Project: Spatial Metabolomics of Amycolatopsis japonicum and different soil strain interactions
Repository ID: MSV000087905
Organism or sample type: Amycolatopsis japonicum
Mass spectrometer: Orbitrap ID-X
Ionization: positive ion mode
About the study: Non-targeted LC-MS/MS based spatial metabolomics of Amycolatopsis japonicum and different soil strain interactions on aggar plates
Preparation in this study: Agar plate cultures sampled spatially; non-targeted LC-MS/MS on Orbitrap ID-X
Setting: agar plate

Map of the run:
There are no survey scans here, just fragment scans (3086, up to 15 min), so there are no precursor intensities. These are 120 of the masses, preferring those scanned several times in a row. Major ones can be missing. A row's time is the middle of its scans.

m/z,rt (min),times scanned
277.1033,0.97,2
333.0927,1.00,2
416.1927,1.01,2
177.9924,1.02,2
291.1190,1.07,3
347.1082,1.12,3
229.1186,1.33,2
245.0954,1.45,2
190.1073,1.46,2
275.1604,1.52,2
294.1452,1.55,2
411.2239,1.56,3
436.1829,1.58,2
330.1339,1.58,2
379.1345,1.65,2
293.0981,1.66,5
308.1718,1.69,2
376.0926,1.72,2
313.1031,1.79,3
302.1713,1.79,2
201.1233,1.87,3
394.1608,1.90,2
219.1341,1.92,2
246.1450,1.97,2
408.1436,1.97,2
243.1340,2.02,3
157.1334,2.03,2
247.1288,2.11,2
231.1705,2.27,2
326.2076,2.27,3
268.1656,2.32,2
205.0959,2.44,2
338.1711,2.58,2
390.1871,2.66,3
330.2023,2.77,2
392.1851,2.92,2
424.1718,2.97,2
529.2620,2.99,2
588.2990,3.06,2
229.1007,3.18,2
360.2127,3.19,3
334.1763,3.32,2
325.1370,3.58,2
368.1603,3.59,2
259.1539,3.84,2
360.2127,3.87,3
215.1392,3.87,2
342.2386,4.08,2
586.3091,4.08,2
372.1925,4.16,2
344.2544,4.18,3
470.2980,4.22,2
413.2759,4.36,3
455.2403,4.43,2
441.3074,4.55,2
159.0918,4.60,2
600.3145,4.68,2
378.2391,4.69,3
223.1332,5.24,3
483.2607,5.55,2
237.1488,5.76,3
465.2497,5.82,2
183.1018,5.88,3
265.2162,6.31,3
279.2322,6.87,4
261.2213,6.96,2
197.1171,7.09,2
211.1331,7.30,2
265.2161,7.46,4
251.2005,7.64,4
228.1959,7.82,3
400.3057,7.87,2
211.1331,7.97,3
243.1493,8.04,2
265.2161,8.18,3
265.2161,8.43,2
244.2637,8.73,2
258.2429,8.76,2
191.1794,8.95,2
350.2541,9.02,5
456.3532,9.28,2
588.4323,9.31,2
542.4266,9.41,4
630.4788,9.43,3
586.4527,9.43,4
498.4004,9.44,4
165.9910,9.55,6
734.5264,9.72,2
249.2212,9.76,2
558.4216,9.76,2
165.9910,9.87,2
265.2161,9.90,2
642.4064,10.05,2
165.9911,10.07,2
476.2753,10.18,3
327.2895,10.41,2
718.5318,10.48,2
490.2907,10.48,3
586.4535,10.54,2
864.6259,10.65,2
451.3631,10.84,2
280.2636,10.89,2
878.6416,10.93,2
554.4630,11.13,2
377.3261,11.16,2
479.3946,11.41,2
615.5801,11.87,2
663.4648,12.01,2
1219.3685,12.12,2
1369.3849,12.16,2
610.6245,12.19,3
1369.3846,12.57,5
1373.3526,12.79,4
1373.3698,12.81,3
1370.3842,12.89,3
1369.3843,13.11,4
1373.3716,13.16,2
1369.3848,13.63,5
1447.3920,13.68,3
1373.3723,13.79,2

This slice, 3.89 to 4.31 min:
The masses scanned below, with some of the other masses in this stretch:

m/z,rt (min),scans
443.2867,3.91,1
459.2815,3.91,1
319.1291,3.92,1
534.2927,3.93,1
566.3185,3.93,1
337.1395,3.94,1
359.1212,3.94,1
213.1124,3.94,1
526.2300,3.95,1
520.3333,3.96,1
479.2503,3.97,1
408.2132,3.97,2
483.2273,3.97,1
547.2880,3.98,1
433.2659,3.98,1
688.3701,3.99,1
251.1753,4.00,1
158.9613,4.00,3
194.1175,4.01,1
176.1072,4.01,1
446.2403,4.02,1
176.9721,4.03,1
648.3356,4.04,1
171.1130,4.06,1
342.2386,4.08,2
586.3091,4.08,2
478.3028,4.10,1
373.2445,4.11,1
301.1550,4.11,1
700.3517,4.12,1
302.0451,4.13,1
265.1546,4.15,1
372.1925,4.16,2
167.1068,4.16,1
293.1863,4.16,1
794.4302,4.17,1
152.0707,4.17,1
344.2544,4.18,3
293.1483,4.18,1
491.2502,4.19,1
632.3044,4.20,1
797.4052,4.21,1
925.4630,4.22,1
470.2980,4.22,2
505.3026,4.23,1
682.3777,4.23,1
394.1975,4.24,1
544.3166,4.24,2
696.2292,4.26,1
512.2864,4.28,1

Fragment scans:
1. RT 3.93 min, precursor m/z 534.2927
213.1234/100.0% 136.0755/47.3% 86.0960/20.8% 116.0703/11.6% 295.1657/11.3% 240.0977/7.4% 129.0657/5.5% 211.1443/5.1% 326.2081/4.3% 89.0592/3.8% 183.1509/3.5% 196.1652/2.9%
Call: C26H40N5O7+; most likely C26H39N5O7 as [M+H]+. No structure assigned. Estimated probability 0.88.
Peak formulas, by exact mass:
295.1657 = C15H23N2O4+
240.0977 = C10H14N3O4+
213.1234 = C10H17N2O3+
211.1443 = C11H19N2O2+
136.0755 = C8H10NO+
129.0657 = C5H9N2O2+
116.0703 = C5H10NO2+
86.0960 = C5H12N+

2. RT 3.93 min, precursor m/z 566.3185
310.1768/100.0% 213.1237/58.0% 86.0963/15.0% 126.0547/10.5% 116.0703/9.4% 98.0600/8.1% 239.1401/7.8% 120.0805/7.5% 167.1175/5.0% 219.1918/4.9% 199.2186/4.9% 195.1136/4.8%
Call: By mass alone: 167.1175 C9H15N2O+, 126.0547 C6H8NO2+, 120.0805 C8H10N+, 116.0703 C5H10NO2+, 98.0600 C5H8NO+, 86.0963 C5H12N+. Formula: undetermined. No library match.

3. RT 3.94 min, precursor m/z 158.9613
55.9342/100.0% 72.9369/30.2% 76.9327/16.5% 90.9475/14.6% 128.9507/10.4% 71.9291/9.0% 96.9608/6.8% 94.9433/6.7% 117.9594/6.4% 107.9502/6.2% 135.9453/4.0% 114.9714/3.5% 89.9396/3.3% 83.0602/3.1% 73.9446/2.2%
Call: Reads as salt cluster ion. Estimated probability 0.80.

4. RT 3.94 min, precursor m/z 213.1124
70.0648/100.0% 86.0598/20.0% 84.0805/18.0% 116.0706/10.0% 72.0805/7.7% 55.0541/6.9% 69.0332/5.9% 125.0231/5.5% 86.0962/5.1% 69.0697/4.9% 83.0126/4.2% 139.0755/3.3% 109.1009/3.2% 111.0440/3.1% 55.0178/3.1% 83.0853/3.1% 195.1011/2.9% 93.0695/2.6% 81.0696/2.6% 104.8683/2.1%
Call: By mass alone: 125.0231 C6H5O3+, 84.0805 C5H10N+, 72.0805 C4H10N+, 70.0648 C4H8N+, 69.0332 C4H5O+, 55.0541 C4H7+. Possible markers: 84.0805 (lysine or pipecolate immonium), 70.0648 (proline immonium). Formula: undetermined. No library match.

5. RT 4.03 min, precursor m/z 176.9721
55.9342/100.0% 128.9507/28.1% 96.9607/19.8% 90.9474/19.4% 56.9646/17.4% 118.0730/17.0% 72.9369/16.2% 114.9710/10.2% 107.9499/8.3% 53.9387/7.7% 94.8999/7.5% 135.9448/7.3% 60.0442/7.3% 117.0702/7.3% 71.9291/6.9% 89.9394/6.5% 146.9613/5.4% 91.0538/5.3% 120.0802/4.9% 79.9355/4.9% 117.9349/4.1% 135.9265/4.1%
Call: Reads as inorganic or metal-containing ion. Estimated probability 0.80.

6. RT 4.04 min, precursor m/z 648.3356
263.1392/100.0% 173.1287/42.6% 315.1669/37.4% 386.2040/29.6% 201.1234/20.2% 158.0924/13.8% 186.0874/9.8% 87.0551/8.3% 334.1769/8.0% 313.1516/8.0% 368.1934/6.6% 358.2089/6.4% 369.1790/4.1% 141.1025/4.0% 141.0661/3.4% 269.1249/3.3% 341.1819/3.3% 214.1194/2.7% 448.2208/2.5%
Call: C30H46N7O9+; most likely C30H45N7O9 as [M+H]+. No structure assigned. Estimated probability 0.99. Likely class: Carboxylic acids and derivatives.
Peak formulas, by exact mass:
358.2089 = C15H28N5O5+
334.1769 = C18H20N7+
263.1392 = C14H19N2O3+
201.1234 = C9H17N2O3+
186.0874 = C7H12N3O3+
173.1287 = C8H17N2O2+
158.0924 = C6H12N3O2+
87.0551 = C3H7N2O+
Ranked candidates for C30H45N7O9 [M+H]+:
0.12 CC(NC(=O)C(CC(N)=O)NC(=O)C(NC(=O)C(N)C(C)O)C(C)C)C(=O)N1CCCC1C(=O)NC(Cc1ccccc1)C(=O)O (in silico)
0.88 something else

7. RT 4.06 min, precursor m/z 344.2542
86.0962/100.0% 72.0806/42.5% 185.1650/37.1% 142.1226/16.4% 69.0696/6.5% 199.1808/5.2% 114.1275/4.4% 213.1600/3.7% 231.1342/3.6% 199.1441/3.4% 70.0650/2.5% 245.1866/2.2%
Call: C17H34N3O4+; most likely C17H33N3O4 as [M+H]+. No structure assigned. Estimated probability 0.96. Likely class: Polypeptides.
Peak formulas, by exact mass:
199.1808 = C11H23N2O+
185.1650 = C10H21N2O+
142.1226 = C8H16NO+
114.1275 = C7H16N+
86.0962 = C5H12N+
72.0806 = C4H10N+
69.0696 = C5H9+
Ranked candidates for C17H33N3O4 [M+H]+:
0.06 Val-Ile-Ile, CCC(C)C(NC(=O)C(NC(=O)C(N)C(C)C)C(C)CC)C(=O)O
0.04 Val-Ile-Leu, CCC(C)C(NC(=O)C(N)C(C)C)C(=O)NC(CC(C)C)C(=O)O
0.03 Val-Leu-Ile, CCC(C)C(NC(=O)C(CC(C)C)NC(=O)C(N)C(C)C)C(=O)O
0.87 something else

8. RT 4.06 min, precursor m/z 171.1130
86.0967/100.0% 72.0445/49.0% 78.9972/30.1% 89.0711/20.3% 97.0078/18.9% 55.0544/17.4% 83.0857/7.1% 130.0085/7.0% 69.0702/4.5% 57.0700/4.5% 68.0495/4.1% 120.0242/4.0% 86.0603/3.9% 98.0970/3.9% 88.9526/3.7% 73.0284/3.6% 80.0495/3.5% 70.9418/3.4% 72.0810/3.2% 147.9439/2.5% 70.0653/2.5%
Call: C8H15N2O2+; most likely C8H14N2O2 as [M+H]+. No structure assigned. Estimated probability 0.84.
Peak formulas, by exact mass:
89.0711 = C3H9N2O+ (loss of C5H6O)
86.0967 = C5H12N+ (loss of C3H3NO2)
83.0857 = C6H11+ (loss of C2H4N2O2)
72.0445 = C3H6NO+ (loss of C5H9NO)
69.0702 = C5H9+
68.0495 = C4H6N+
57.0700 = C4H9+
55.0544 = C4H7+

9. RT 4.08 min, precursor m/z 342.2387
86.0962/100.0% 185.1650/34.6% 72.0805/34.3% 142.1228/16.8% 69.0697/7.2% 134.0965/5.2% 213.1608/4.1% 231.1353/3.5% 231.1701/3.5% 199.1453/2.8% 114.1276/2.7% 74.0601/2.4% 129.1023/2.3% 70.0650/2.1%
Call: The ion is C17H32N3O4+. Estimated probability 0.93.
Peak formulas, by exact mass:
185.1650 = C10H21N2O+
142.1228 = C8H16NO+
134.0965 = C9H12N+
86.0962 = C5H12N+
72.0805 = C4H10N+
69.0697 = C5H9+

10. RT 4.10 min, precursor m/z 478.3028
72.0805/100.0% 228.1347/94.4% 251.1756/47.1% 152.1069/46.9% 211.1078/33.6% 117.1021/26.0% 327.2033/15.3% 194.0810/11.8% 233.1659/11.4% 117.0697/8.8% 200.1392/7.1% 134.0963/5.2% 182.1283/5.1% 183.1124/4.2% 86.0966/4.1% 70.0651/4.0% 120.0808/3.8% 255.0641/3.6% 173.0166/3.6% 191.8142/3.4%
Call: C24H40N5O5+; most likely C24H39N5O5 as [M+H]+. No structure assigned. Estimated probability 0.98. Likely class: Carboxylic acids and derivatives.
Peak formulas, by exact mass:
251.1756 = C14H23N2O2+
228.1347 = C10H18N3O3+
211.1078 = C10H15N2O3+
200.1392 = C9H18N3O2+
194.0810 = C10H12NO3+
183.1124 = C9H15N2O2+
182.1283 = C9H16N3O+
152.1069 = C9H14NO+
134.0963 = C9H12N+
117.1021 = C5H13N2O+
117.0697 = C9H9+
86.0966 = C5H12N+
72.0805 = C4H10N+
70.0651 = C4H8N+
Ranked candidates for C24H39N5O5 [M+H]+:
0.20 CC(C)C(N)C(=O)NC(CCC(N)=O)C(=O)NC(C(=O)NC(CO)Cc1ccccc1)C(C)C (in silico)
0.80 something else

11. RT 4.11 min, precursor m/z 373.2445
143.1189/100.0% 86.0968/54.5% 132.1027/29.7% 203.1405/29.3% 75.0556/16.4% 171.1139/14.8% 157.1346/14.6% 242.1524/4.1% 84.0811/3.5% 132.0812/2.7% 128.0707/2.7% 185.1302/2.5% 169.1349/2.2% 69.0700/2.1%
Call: The ion is C17H33N4O5+. This scan alone may not settle the call.

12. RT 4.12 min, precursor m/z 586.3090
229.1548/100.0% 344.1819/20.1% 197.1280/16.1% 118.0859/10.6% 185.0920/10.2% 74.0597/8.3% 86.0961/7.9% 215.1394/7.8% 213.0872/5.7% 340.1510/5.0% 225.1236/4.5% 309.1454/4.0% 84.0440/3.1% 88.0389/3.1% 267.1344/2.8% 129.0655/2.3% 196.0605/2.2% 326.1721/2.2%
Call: C26H44N5O10+; most likely C26H43N5O10 as [M+H]+. No structure assigned. Estimated probability 0.97. Likely class: Polypeptides.
Peak formulas, by exact mass:
344.1819 = C15H26N3O6+
229.1548 = C11H21N2O3+
225.1236 = C11H17N2O3+
215.1394 = C10H19N2O3+
213.0872 = C9H13N2O4+
197.1280 = C10H17N2O2+
185.0920 = C8H13N2O3+
118.0859 = C5H12NO2+
86.0961 = C5H12N+
74.0597 = C3H8NO+

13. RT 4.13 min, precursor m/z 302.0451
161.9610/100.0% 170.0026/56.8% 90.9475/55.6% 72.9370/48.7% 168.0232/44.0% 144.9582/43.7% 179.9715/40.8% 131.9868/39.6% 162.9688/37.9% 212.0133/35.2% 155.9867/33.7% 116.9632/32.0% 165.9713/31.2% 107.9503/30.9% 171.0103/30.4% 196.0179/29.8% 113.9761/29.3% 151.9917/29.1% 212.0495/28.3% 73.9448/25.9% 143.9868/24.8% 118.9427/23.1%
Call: Reads as inorganic or metal-containing ion. Estimated probability 0.80.

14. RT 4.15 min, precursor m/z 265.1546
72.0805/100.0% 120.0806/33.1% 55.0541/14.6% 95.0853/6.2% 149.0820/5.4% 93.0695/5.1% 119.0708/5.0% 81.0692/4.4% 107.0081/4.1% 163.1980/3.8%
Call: Likely Valylphenylalanine, CC(C)C(N)C(=O)NC(Cc1ccccc1)C(=O)O or a close isomer (C14H20N2O3, [M+H]+). Estimated probability 0.75. Likely class: Carboxylic acids and derivatives.
Peak formulas, by exact mass:
120.0806 = C8H10N+
119.0708 = C5H11O3+
95.0853 = C7H11+
93.0695 = C7H9+
81.0692 = C6H9+
72.0805 = C4H10N+
55.0541 = C4H7+

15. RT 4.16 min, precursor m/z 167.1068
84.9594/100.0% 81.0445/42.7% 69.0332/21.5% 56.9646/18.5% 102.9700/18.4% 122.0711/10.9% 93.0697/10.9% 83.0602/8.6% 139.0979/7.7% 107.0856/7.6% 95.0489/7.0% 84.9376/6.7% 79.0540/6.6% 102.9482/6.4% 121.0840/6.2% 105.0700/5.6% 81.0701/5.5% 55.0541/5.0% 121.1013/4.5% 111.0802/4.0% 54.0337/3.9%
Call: Best ion formula, uncertain: C10H15O2+. Some main peaks are unassigned, so the spectrum may be mixed.

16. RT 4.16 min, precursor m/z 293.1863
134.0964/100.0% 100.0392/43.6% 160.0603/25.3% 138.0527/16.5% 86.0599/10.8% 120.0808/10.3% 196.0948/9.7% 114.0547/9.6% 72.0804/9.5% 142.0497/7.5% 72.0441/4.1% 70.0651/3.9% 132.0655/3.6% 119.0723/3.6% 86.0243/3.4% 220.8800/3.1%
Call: Best ion formula, uncertain: C16H25N2O3+. Estimated probability 0.58.
Peak formulas, by exact mass:
142.0497 = C6H8NO3+
134.0964 = C9H12N+
120.0808 = C8H10N+
114.0547 = C5H8NO2+
100.0392 = C4H6NO2+
86.0599 = C4H8NO+
72.0804 = C4H10N+
72.0441 = C3H6NO+

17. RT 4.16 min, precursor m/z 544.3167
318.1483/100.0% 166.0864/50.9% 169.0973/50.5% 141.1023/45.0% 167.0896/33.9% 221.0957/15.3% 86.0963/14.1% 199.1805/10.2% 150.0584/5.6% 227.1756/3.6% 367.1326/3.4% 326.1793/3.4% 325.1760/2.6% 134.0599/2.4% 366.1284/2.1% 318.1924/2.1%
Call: C25H46N5O6S+; most likely C25H45N5O6S as [M+H]+. No structure assigned. Estimated probability 0.95. Likely class: Polypeptides.
Peak formulas, by exact mass:
318.1483 = C13H24N3O4S+
199.1805 = C11H23N2O+
169.0973 = C8H13N2O2+
166.0864 = C9H12NO2+
150.0584 = C5H12NO2S+
141.1023 = C7H13N2O+
86.0963 = C5H12N+

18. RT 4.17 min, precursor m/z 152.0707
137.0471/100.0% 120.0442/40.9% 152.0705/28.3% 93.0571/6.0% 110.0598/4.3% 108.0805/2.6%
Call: The ion is C8H10NO2+. Estimated probability 1.00. Likely class: Benzene and substituted derivatives.
Peak formulas, by exact mass:
152.0705 = C8H10NO2+ (precursor)
137.0471 = C7H7NO2+•
120.0442 = C7H6NO+ (loss of CH4O)
110.0598 = C6H8NO+ (loss of C2H2O)

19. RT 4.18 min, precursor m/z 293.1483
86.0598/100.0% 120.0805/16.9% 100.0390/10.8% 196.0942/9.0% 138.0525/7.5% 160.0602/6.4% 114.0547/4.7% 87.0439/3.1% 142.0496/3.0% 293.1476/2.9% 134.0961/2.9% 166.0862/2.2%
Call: C13H22N2NaO4+; most likely C13H22N2O4 as [M+Na]+. No structure assigned. This scan alone may not settle the call. Estimated probability 0.88.
Peak formulas, by exact mass:
293.1476 = C13H22N2NaO4+ (precursor)
196.0942 = C8H15NNaO3+ (loss of C5H7NO)
160.0602 = C6H10NO4+
138.0525 = C5H9NNaO2+
120.0805 = C8H10N+
114.0547 = C5H8NO2+
100.0390 = C4H6NO2+
86.0598 = C4H8NO+

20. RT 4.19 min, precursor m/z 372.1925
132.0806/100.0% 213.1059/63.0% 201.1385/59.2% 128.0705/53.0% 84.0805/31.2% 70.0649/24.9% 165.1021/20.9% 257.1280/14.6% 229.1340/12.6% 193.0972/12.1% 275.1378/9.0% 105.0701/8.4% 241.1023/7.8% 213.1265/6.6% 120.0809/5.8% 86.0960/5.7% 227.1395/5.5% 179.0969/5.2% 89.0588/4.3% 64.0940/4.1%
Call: Best ion formula, uncertain: C20H26N3O4+. Estimated probability 0.73. Likely class: Carboxylic acids and derivatives.
Peak formulas, by exact mass:
275.1378 = C15H19N2O3+ (loss of C5H7NO)
257.1280 = C15H17N2O2+
229.1340 = C14H17N2O+
227.1395 = C11H19N2O3+
213.1265 = C15H17O+
201.1385 = C13H17N2+
193.0972 = C10H13N2O2+
165.1021 = C9H13N2O+
132.0806 = C9H10N+
128.0705 = C6H10NO2+
120.0809 = C8H10N+
105.0701 = C8H9+
86.0960 = C5H12N+
84.0805 = C5H10N+
70.0649 = C4H8N+

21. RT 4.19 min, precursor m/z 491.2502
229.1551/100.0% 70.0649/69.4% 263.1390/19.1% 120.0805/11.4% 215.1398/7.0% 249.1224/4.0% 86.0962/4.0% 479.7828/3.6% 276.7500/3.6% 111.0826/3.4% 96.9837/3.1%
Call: C24H35N4O7+; most likely C24H34N4O7 as [M+H]+. No structure assigned. Estimated probability 0.98.
Peak formulas, by exact mass:
263.1390 = C14H19N2O3+
229.1551 = C11H21N2O3+
120.0805 = C8H10N+
70.0649 = C4H8N+
Ranked candidates for C24H34N4O7 [M+H]+:
0.06 CCC(C)C(NC(=O)C1CCCN1C(=O)C(Cc1ccccc1)NC(=O)C(N)CC(=O)O)C(=O)O (in silico)
0.04 CC(C)CC(NC(=O)C1CCCN1C(=O)C(Cc1ccccc1)NC(=O)C(N)CC(=O)O)C(=O)O (in silico)
0.90 something else

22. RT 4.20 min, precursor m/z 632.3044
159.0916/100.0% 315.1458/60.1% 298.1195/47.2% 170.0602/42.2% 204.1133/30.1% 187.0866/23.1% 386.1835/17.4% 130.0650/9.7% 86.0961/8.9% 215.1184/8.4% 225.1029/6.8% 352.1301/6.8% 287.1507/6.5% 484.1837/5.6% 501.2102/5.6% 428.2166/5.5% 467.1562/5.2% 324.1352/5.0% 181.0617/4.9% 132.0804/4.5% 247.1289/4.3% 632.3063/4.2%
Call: C29H42N7O9+; most likely C29H41N7O9 as [M+H]+. No structure assigned. Estimated probability 0.97.
Peak formulas, by exact mass:
632.3063 = C29H42N7O9+ (precursor)
428.2166 = C23H30N3O5+
386.1835 = C21H26N2O5+•
298.1195 = C18H18O4+•
287.1507 = C15H19N4O2+
225.1029 = C14H13N2O+
215.1184 = C13H15N2O+
204.1133 = C11H14N3O+
187.0866 = C11H11N2O+
170.0602 = C11H8NO+
159.0916 = C10H11N2+
132.0804 = C9H10N+
130.0650 = C9H8N+
86.0961 = C5H12N+

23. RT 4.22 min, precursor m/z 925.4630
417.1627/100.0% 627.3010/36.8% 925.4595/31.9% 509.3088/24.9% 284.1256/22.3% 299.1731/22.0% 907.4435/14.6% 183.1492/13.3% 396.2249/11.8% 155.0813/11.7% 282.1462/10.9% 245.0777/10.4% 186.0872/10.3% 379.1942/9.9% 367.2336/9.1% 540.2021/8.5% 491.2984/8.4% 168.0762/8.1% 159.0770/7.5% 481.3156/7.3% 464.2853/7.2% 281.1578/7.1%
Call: By mass alone: 168.0762 C7H10N3O2+, 155.0813 C7H11N2O2+. Formula: undetermined. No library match.

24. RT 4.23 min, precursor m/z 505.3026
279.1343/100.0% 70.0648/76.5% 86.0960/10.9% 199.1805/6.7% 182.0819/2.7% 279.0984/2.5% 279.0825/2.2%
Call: C26H41N4O6+; most likely C26H40N4O6 as [M+H]+. No structure assigned. Estimated probability 0.80. Likely class: Polypeptides.
Peak formulas, by exact mass:
279.1343 = C14H19N2O4+
199.1805 = C11H23N2O+
86.0960 = C5H12N+
70.0648 = C4H8N+

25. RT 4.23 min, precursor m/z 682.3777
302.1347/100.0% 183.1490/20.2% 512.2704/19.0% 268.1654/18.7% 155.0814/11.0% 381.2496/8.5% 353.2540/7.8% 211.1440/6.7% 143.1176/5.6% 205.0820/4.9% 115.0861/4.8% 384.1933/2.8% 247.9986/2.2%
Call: By mass alone: 155.0814 C7H11N2O2+, 143.1176 C7H15N2O+. Formula: undetermined. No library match.

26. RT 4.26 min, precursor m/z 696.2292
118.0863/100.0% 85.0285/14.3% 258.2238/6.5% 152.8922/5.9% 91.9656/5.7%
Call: By mass alone: 118.0863 C5H12NO2+, 85.0285 C4H5O2+. Formula: undetermined. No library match.

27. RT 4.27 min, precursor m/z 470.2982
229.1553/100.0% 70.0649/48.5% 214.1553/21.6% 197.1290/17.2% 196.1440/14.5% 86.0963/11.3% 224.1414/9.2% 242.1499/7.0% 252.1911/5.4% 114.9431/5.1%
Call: The ion is C22H40N5O6+. Estimated probability 1.00.
Peak formulas, by exact mass:
252.1911 = C10H26N3O4+
242.1499 = C11H20N3O3+
214.1553 = C10H20N3O2+
197.1290 = C10H17N2O2+
196.1440 = C10H18N3O+
86.0963 = C5H12N+
70.0649 = C4H8N+

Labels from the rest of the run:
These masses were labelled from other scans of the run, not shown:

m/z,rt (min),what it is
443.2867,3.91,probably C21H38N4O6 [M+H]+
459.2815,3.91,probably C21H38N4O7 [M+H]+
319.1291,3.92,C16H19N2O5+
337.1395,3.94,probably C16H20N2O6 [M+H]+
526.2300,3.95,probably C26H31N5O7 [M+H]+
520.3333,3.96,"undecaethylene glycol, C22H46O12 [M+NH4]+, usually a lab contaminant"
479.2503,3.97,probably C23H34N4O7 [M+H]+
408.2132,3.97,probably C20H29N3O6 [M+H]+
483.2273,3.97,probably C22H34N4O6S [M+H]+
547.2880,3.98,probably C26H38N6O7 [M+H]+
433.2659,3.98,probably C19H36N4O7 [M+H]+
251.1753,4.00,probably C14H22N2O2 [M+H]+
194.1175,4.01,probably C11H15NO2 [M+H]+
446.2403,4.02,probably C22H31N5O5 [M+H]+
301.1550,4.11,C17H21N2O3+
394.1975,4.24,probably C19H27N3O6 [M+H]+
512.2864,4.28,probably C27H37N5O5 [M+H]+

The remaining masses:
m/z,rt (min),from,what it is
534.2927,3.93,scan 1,probably C26H39N5O7 [M+H]+
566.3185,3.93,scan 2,unknown
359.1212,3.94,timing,probably [M+Na]+ of the molecule that gives 337.1395 (C16H20N2O6)
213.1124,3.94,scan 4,unknown
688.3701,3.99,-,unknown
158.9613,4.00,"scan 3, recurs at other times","probably a salt cluster ion (perhaps background, or a peak's tail)"
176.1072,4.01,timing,probably [M+H-H2O]+ of the molecule that gives 194.1175 (C11H15NO2)
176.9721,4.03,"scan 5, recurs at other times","probably an inorganic or metal-containing ion (perhaps background, or a peak's tail)"
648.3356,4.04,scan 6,probably C30H45N7O9 [M+H]+
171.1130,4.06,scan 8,probably C8H14N2O2 [M+H]+
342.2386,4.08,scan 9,C17H32N3O4+
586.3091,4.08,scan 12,probably C26H43N5O10 [M+H]+
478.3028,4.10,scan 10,probably C24H39N5O5 [M+H]+
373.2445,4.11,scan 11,probably C17H33N4O5+
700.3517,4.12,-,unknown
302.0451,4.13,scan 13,probably an inorganic or metal-containing ion
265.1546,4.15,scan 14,"likely Valylphenylalanine or an isomer, C14H20N2O3 [M+H]+"
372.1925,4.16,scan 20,tentatively C20H26N3O4+
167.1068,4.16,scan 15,tentatively C10H15O2+ (the spectrum may be mixed)
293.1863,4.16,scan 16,tentatively C16H25N2O3+
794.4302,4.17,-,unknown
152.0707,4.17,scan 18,C8H10NO2+
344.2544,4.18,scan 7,probably C17H33N3O4 [M+H]+
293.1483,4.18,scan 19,probably C13H22N2O4 [M+Na]+
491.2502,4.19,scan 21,probably C24H34N4O7 [M+H]+
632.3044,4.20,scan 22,probably C29H41N7O9 [M+H]+
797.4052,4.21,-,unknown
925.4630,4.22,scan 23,unknown
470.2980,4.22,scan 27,C22H40N5O6+
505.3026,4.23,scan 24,probably C26H40N4O6 [M+H]+
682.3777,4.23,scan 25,unknown
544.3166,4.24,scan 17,probably C25H45N5O6S [M+H]+
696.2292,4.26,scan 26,unknown

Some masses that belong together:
- At 3.94 min, 2 masses probably come from one molecule, C16H20N2O6: 337.1395 [M+H]+ and 359.1212 [M+Na]+.
- At 4.01 min, 2 masses probably come from one molecule, C11H15NO2: 194.1175 [M+H]+ and 176.1072 [M+H-H2O]+.